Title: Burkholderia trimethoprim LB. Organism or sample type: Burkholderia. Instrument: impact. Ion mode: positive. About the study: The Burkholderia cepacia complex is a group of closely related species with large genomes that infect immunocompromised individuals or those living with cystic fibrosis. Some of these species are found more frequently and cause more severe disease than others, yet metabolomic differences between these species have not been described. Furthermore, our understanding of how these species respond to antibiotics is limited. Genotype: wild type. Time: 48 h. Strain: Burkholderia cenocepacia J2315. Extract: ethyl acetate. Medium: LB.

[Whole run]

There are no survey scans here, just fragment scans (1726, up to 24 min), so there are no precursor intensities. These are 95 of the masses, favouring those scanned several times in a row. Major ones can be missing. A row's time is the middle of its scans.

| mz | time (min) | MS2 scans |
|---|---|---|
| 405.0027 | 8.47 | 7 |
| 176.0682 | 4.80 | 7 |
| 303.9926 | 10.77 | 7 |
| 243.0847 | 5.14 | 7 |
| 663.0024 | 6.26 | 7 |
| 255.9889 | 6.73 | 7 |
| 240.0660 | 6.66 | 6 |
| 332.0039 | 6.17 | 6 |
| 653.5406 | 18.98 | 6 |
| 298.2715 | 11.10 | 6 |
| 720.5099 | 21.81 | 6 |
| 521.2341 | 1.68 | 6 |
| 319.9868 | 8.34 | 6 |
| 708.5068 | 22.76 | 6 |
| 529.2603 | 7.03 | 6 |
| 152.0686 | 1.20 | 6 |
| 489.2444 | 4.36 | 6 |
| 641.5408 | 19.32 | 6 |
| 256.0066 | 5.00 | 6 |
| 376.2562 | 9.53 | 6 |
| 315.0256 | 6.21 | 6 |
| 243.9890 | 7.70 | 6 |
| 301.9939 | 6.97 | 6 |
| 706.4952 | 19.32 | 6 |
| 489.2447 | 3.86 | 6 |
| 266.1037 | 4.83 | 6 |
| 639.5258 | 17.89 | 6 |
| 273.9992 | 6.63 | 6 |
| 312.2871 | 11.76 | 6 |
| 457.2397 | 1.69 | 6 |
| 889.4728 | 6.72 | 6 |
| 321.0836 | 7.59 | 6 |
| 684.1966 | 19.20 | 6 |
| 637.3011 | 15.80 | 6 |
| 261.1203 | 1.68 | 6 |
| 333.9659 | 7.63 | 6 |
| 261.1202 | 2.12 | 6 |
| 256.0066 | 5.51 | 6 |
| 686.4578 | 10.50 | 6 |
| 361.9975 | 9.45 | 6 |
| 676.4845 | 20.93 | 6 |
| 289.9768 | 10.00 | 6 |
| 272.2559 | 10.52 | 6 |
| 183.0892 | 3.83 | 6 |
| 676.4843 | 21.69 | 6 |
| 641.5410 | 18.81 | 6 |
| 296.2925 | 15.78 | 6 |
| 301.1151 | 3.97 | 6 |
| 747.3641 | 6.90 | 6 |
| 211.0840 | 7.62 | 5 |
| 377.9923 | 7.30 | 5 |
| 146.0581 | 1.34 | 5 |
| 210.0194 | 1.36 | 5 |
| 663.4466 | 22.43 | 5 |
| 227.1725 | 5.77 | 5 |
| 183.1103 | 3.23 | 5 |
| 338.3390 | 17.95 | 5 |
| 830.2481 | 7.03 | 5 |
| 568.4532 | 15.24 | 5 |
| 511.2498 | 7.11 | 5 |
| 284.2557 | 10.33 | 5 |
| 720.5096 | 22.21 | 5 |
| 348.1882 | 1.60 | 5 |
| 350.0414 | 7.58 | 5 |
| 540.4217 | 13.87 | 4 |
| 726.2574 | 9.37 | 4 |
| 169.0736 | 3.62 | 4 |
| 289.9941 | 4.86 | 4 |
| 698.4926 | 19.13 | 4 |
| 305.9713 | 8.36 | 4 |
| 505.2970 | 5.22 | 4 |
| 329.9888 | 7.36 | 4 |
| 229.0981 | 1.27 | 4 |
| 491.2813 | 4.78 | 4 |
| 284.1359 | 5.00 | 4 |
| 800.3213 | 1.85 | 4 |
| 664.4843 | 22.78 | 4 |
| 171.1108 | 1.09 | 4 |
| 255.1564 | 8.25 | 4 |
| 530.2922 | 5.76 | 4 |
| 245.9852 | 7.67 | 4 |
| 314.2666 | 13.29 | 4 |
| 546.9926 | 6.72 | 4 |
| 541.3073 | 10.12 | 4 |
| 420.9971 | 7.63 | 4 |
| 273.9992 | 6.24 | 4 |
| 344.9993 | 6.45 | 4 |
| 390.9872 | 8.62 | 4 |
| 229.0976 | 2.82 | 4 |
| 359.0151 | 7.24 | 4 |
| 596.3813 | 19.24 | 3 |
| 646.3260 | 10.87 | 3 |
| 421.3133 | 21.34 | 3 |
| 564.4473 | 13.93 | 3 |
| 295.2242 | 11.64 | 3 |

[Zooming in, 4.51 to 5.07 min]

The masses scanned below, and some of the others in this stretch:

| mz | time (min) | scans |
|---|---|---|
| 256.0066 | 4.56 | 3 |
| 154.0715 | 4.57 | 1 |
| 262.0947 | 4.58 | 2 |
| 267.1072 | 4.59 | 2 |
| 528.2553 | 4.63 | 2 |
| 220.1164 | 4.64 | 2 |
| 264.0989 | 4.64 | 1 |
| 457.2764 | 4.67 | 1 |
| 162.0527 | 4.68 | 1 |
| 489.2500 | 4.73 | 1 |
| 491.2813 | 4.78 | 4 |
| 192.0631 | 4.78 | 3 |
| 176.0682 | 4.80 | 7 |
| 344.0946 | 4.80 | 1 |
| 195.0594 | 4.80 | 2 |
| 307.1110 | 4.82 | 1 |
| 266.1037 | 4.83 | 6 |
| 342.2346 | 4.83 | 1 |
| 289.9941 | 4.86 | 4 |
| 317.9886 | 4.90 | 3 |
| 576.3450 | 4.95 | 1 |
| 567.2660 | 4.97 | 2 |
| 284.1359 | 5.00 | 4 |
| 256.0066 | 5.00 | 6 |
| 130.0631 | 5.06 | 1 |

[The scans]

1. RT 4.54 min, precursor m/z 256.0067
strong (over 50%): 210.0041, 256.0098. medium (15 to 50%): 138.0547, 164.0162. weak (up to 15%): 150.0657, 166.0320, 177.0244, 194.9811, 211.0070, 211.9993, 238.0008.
C10H10NO3S2+; most likely C10H9NO3S2 as [M+H]+. No structure assigned. Confidence 0.99.
Peaks: 138.0547: C7H8NO2+ loss of C3H2OS2 | 164.0162: C8H6NOS+ loss of C2H4O2S | 166.0320: C8H8NOS+ loss of C2H2O2S | 210.0041: C9H8NOS2+ loss of CH2O2 | 256.0098: precursor
Possible structures for C10H9NO3S2 [M+H]+ (probability): 2-[(6-methoxy-1,3-benzothiazol-2-yl)sulfanyl]acetic acid, COc1ccc2nc(SCC(=O)O)sc2c1 46% | 2-[(5-methoxy-1,3-benzothiazol-2-yl)sulfanyl]acetic acid, COc1ccc2sc(SCC(=O)O)nc2c1 10% | not listed 44%

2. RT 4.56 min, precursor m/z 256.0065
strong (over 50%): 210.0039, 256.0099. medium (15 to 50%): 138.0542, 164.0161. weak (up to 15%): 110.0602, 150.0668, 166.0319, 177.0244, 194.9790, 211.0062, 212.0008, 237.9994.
C10H10NO3S2+; most likely C10H9NO3S2 as [M+H]+. No structure assigned. Confidence 0.99.
Peaks: 110.0602: C6H8NO+ loss of C4H2O2S2 | 138.0542: C7H8NO2+ loss of C3H2OS2 | 164.0161: C8H6NOS+ loss of C2H4O2S | 166.0319: C8H8NOS+ loss of C2H2O2S | 210.0039: C9H8NOS2+ loss of CH2O2 | 237.9994: C10H8NO2S2+ loss of H2O | 256.0099: precursor
Possible structures for C10H9NO3S2 [M+H]+ (probability): 2-[(6-methoxy-1,3-benzothiazol-2-yl)sulfanyl]acetic acid, COc1ccc2nc(SCC(=O)O)sc2c1 46% | 2-[(5-methoxy-1,3-benzothiazol-2-yl)sulfanyl]acetic acid, COc1ccc2sc(SCC(=O)O)nc2c1 10% | not listed 44%

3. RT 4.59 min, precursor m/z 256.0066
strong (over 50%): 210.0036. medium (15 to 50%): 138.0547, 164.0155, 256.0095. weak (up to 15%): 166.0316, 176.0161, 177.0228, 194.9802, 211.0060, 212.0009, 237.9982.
C10H10NO3S2+; most likely C10H9NO3S2 as [M+H]+. No structure assigned. Confidence 0.99.
Peaks: 138.0547: C7H8NO2+ loss of C3H2OS2 | 164.0155: C8H6NOS+ loss of C2H4O2S | 166.0316: C8H8NOS+ loss of C2H2O2S | 176.0161: C9H6NOS+ loss of CH4O2S | 210.0036: C9H8NOS2+ loss of CH2O2 | 237.9982: C10H8NO2S2+ loss of H2O | 256.0095: precursor
Possible structures for C10H9NO3S2 [M+H]+ (probability): 2-[(6-methoxy-1,3-benzothiazol-2-yl)sulfanyl]acetic acid, COc1ccc2nc(SCC(=O)O)sc2c1 46% | 2-[(5-methoxy-1,3-benzothiazol-2-yl)sulfanyl]acetic acid, COc1ccc2sc(SCC(=O)O)nc2c1 10% | not listed 44%

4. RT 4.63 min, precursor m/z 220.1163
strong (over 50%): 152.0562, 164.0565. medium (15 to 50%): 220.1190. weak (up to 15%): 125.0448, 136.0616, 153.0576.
C10H14N5O+; most likely C10H13N5O as [M+H]+. No structure assigned. Confidence 0.99.
Peaks: 125.0448: C4H5N4O+ loss of C6H9N | 136.0616: C5H6N5+ loss of C5H8O | 152.0562: C5H6N5O+ loss of C5H8 | 164.0565: C6H6N5O+ loss of C4H8 | 220.1190: precursor
Possible structures for C10H13N5O [M+H]+ (probability): 8-oxo-isopentenyladenine, CC(C)=CCNc1ncnc2[nH]c(=O)[nH]c12 42% | 6-(3-methylbut-2-enylimino)-3,5-dihydropurin-2-one, CC(C)=CCN=C1NC(=O)NC2=NC=NC21 18% | not listed 40%

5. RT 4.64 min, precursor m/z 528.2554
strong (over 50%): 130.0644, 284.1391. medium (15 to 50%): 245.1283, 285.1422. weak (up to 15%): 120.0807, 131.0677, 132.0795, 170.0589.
Ion formula C30H34N5O4+; adduct and structure open. Confidence 0.96. Class: Carboxylic acids and derivatives.
Peaks: 120.0807: C8H10N+ | 130.0644: C9H8N+ | 170.0589: C11H8NO+ | 245.1283: C14H17N2O2+ | 284.1391: C16H18N3O2+

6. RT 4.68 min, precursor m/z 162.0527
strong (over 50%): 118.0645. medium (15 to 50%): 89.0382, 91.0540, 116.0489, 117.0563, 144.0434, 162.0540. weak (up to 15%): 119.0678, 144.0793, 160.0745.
[M+H]+ of C9H7NO2; best candidate, uncertain: Indole-3-carboxylic acid, O=C(O)c1c[nH]c2ccccc12. Confidence 0.58. Class: Indoles and derivatives.
Peaks: 89.0382: C7H5+ loss of C2H3NO2 | 91.0540: C7H7+ loss of C2HNO2 | 116.0489: C8H6N+ loss of CH2O2 | 117.0563: C8H7N+• | 118.0645: C8H8N+ loss of CO2 | 144.0434: C9H6NO+ loss of H2O | 162.0540: precursor
Possible structures for C9H7NO2 [M+H]+ (probability): Indole-3-carboxylic acid, O=C(O)c1c[nH]c2ccccc12 58% | Indole-2-carboxylic acid, O=C(O)c1cc2ccccc2[nH]1 3% | not listed 39%

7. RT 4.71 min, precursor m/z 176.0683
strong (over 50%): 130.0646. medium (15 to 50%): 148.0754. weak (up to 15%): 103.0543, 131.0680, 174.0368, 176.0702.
C10H10NO2+; most likely C10H9NO2 as [M+H]+. No structure assigned. Confidence 0.98. Class: Indoles and derivatives.
Peaks: 103.0543: C8H7+ loss of C2H3NO2 | 130.0646: C9H8N+ loss of CH2O2 | 148.0754: C9H10NO+ loss of CO | 176.0702: precursor
Possible structures for C10H9NO2 [M+H]+ (probability): Indole-3-acetic acid, O=C(O)Cc1c[nH]c2ccccc12 35% | not listed 65%

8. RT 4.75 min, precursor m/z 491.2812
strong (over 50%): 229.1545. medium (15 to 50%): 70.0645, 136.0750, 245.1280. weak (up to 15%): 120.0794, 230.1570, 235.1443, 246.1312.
Ion formula C25H39N4O6+; adduct and structure open. Confidence 0.91.
Peaks: 70.0645: C4H8N+ | 136.0750: C8H10NO+ | 229.1545: C11H21N2O3+ | 235.1443: C13H19N2O2+ | 245.1280: C14H17N2O2+

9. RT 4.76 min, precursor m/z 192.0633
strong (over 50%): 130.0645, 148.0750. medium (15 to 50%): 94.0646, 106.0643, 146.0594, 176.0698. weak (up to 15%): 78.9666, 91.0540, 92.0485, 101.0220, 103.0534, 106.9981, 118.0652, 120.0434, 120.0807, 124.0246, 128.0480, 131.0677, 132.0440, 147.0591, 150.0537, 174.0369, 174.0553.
C10H10NO3+; most likely C10H9NO3 as [M+H]+. No structure assigned. Confidence 0.75.
Peaks: 91.0540: C7H7+ loss of C3H3NO3 | 92.0485: C6H6N+ loss of C4H4O3 | 94.0646: C6H8N+ loss of C4H2O3 | 103.0534: C8H7+ loss of C2H3NO3 | 106.0643: C7H8N+ loss of C3H2O3 | 118.0652: C8H8N+ loss of C2H2O3 | 120.0434: C7H6NO+ loss of C3H4O2 | 120.0807: C8H10N+ loss of C2O3 | 130.0645: C9H8N+ loss of CH2O3 | 132.0440: C8H6NO+ loss of C2H4O2 | 146.0594: C9H8NO+ loss of CH2O2 | 148.0750: C9H10NO+ loss of CO2 | 150.0537: C8H8NO2+ loss of C2H2O | 174.0553: C10H8NO2+ loss of H2O

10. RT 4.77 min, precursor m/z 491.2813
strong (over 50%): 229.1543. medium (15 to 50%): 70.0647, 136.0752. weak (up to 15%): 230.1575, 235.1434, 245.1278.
Ion formula C25H39N4O6+; adduct and structure open. Confidence 1.00. Class: Carboxylic acids and derivatives.
Peaks: 70.0647: C4H8N+ | 136.0752: C8H10NO+ | 229.1543: C11H21N2O3+ | 235.1434: C13H19N2O2+ | 245.1278: C14H17N2O2+

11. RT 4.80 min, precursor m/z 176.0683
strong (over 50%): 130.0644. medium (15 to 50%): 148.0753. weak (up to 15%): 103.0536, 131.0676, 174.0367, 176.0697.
C10H10NO2+; most likely C10H9NO2 as [M+H]+. No structure assigned. Confidence 0.97. Class: Indoles and derivatives.
Peaks: 103.0536: C8H7+ loss of C2H3NO2 | 130.0644: C9H8N+ loss of CH2O2 | 148.0753: C9H10NO+ loss of CO | 176.0697: precursor
Possible structures for C10H9NO2 [M+H]+ (probability): Indole-3-acetic acid, O=C(O)Cc1c[nH]c2ccccc12 34% | not listed 66%

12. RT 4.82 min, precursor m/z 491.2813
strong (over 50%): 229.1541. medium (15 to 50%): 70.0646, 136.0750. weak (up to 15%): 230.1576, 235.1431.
Ion formula C25H39N4O6+; adduct and structure open. Confidence 1.00. Class: Carboxylic acids and derivatives.
Peaks: 70.0646: C4H8N+ | 136.0750: C8H10NO+ | 229.1541: C11H21N2O3+ | 235.1431: C13H19N2O2+

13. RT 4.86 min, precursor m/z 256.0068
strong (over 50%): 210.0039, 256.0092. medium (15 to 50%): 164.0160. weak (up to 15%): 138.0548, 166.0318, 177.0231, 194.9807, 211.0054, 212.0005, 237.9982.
C10H10NO3S2+; most likely C10H9NO3S2 as [M+H]+. No structure assigned. Confidence 0.99.
Peaks: 138.0548: C7H8NO2+ loss of C3H2OS2 | 164.0160: C8H6NOS+ loss of C2H4O2S | 166.0318: C8H8NOS+ loss of C2H2O2S | 210.0039: C9H8NOS2+ loss of CH2O2 | 237.9982: C10H8NO2S2+ loss of H2O | 256.0092: precursor
Possible structures for C10H9NO3S2 [M+H]+ (probability): 2-[(6-methoxy-1,3-benzothiazol-2-yl)sulfanyl]acetic acid, COc1ccc2nc(SCC(=O)O)sc2c1 46% | 2-[(5-methoxy-1,3-benzothiazol-2-yl)sulfanyl]acetic acid, COc1ccc2sc(SCC(=O)O)nc2c1 10% | not listed 44%

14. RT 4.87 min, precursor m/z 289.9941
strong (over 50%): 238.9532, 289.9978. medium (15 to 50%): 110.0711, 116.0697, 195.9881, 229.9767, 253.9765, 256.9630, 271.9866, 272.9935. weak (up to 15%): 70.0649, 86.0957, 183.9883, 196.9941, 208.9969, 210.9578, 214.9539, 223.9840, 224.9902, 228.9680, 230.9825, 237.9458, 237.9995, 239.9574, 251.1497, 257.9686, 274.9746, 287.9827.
Likely inorganic or metal-containing ion. Confidence 0.80.

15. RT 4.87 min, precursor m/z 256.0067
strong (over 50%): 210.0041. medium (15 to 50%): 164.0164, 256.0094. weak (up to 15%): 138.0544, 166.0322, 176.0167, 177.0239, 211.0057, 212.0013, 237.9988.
C10H10NO3S2+; most likely C10H9NO3S2 as [M+H]+. No structure assigned. Confidence 0.99.
Peaks: 138.0544: C7H8NO2+ loss of C3H2OS2 | 164.0164: C8H6NOS+ loss of C2H4O2S | 166.0322: C8H8NOS+ loss of C2H2O2S | 176.0167: C9H6NOS+ loss of CH4O2S | 210.0041: C9H8NOS2+ loss of CH2O2 | 237.9988: C10H8NO2S2+ loss of H2O | 256.0094: precursor
Possible structures for C10H9NO3S2 [M+H]+ (probability): 2-[(6-methoxy-1,3-benzothiazol-2-yl)sulfanyl]acetic acid, COc1ccc2nc(SCC(=O)O)sc2c1 46% | 2-[(5-methoxy-1,3-benzothiazol-2-yl)sulfanyl]acetic acid, COc1ccc2sc(SCC(=O)O)nc2c1 10% | not listed 44%

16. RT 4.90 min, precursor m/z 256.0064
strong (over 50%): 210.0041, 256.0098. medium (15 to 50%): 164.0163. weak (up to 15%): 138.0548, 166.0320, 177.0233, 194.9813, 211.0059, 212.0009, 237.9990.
C10H10NO3S2+; most likely C10H9NO3S2 as [M+H]+. No structure assigned. Confidence 0.99.
Peaks: 138.0548: C7H8NO2+ loss of C3H2OS2 | 164.0163: C8H6NOS+ loss of C2H4O2S | 166.0320: C8H8NOS+ loss of C2H2O2S | 210.0041: C9H8NOS2+ loss of CH2O2 | 237.9990: C10H8NO2S2+ loss of H2O | 256.0098: precursor
Possible structures for C10H9NO3S2 [M+H]+ (probability): 2-[(6-methoxy-1,3-benzothiazol-2-yl)sulfanyl]acetic acid, COc1ccc2nc(SCC(=O)O)sc2c1 46% | 2-[(5-methoxy-1,3-benzothiazol-2-yl)sulfanyl]acetic acid, COc1ccc2sc(SCC(=O)O)nc2c1 10% | not listed 44%

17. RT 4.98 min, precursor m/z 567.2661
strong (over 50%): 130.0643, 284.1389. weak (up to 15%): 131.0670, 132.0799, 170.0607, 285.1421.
Ion formula C32H35N6O4+; adduct and structure open. Confidence 1.00. Class: Carboxylic acids and derivatives.
Peaks: 130.0643: C9H8N+ | 132.0799: C9H10N+ | 170.0607: C11H8NO+ | 284.1389: C16H18N3O2+

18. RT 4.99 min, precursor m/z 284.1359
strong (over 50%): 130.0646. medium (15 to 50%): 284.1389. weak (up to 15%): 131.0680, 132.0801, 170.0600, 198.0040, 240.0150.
[M+H]+ of C16H17N3O2: cyclo(L-Trp-L-Pro), O=C1NC(Cc2c[nH]c3ccccc23)C(=O)N2CCCC12, or an isomer much like it. Confidence 0.97. Class: Carboxylic acids and derivatives.
Peaks: 130.0646: C9H8N+ loss of C7H10N2O2 | 132.0801: C9H10N+ loss of C7H8N2O2 | 170.0600: C11H8NO+ loss of C5H10N2O | 284.1389: precursor

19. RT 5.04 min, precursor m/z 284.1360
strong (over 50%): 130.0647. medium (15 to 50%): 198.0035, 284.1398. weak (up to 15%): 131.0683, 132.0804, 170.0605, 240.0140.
[M+H]+ of C16H17N3O2: cyclo(L-Trp-L-Pro), O=C1NC(Cc2c[nH]c3ccccc23)C(=O)N2CCCC12, or an isomer much like it. Confidence 0.96. Class: Carboxylic acids and derivatives.
Peaks: 130.0647: C9H8N+ loss of C7H10N2O2 | 132.0804: C9H10N+ loss of C7H8N2O2 | 170.0605: C11H8NO+ loss of C5H10N2O | 284.1398: precursor

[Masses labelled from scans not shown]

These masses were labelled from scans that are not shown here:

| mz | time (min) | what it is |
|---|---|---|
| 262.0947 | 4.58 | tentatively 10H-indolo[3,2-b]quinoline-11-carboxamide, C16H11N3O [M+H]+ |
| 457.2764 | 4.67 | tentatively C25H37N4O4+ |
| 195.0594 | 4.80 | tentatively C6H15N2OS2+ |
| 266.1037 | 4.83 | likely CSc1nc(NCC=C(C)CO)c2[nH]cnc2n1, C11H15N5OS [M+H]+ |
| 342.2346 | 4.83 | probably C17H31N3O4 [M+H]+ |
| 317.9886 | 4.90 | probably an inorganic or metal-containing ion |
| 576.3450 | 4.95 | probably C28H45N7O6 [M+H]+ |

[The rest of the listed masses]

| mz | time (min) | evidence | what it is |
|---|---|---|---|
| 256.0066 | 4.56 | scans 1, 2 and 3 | probably C10H9NO3S2 [M+H]+ |
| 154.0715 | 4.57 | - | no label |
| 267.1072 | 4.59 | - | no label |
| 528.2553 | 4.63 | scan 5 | C30H34N5O4+ |
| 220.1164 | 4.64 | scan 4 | probably C10H13N5O [M+H]+ |
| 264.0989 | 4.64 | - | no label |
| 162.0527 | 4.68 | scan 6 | tentatively Indole-3-carboxylic acid, C9H7NO2 [M+H]+ |
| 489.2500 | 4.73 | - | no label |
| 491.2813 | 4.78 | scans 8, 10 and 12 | C25H39N4O6+ |
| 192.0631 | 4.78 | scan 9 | probably C10H9NO3 [M+H]+ |
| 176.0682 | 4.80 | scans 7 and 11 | probably C10H9NO2 [M+H]+ |
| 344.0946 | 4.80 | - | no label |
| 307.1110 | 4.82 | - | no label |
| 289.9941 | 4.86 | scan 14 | probably an inorganic or metal-containing ion |
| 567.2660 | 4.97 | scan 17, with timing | probably [2M+H]+ of the molecule that gives 284.1359 (cyclo(L-Trp-L-Pro) or an isomer) |
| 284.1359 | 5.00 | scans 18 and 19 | cyclo(L-Trp-L-Pro) or an isomer, C16H17N3O2 [M+H]+ |
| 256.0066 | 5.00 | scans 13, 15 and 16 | probably C10H9NO3S2 [M+H]+ |
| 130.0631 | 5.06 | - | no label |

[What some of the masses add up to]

- At 5.00 min, 2 masses probably come from one molecule, cyclo(L-Trp-L-Pro) or an isomer (C16H17N3O2): 284.1359 [M+H]+ and 567.2660 [2M+H]+.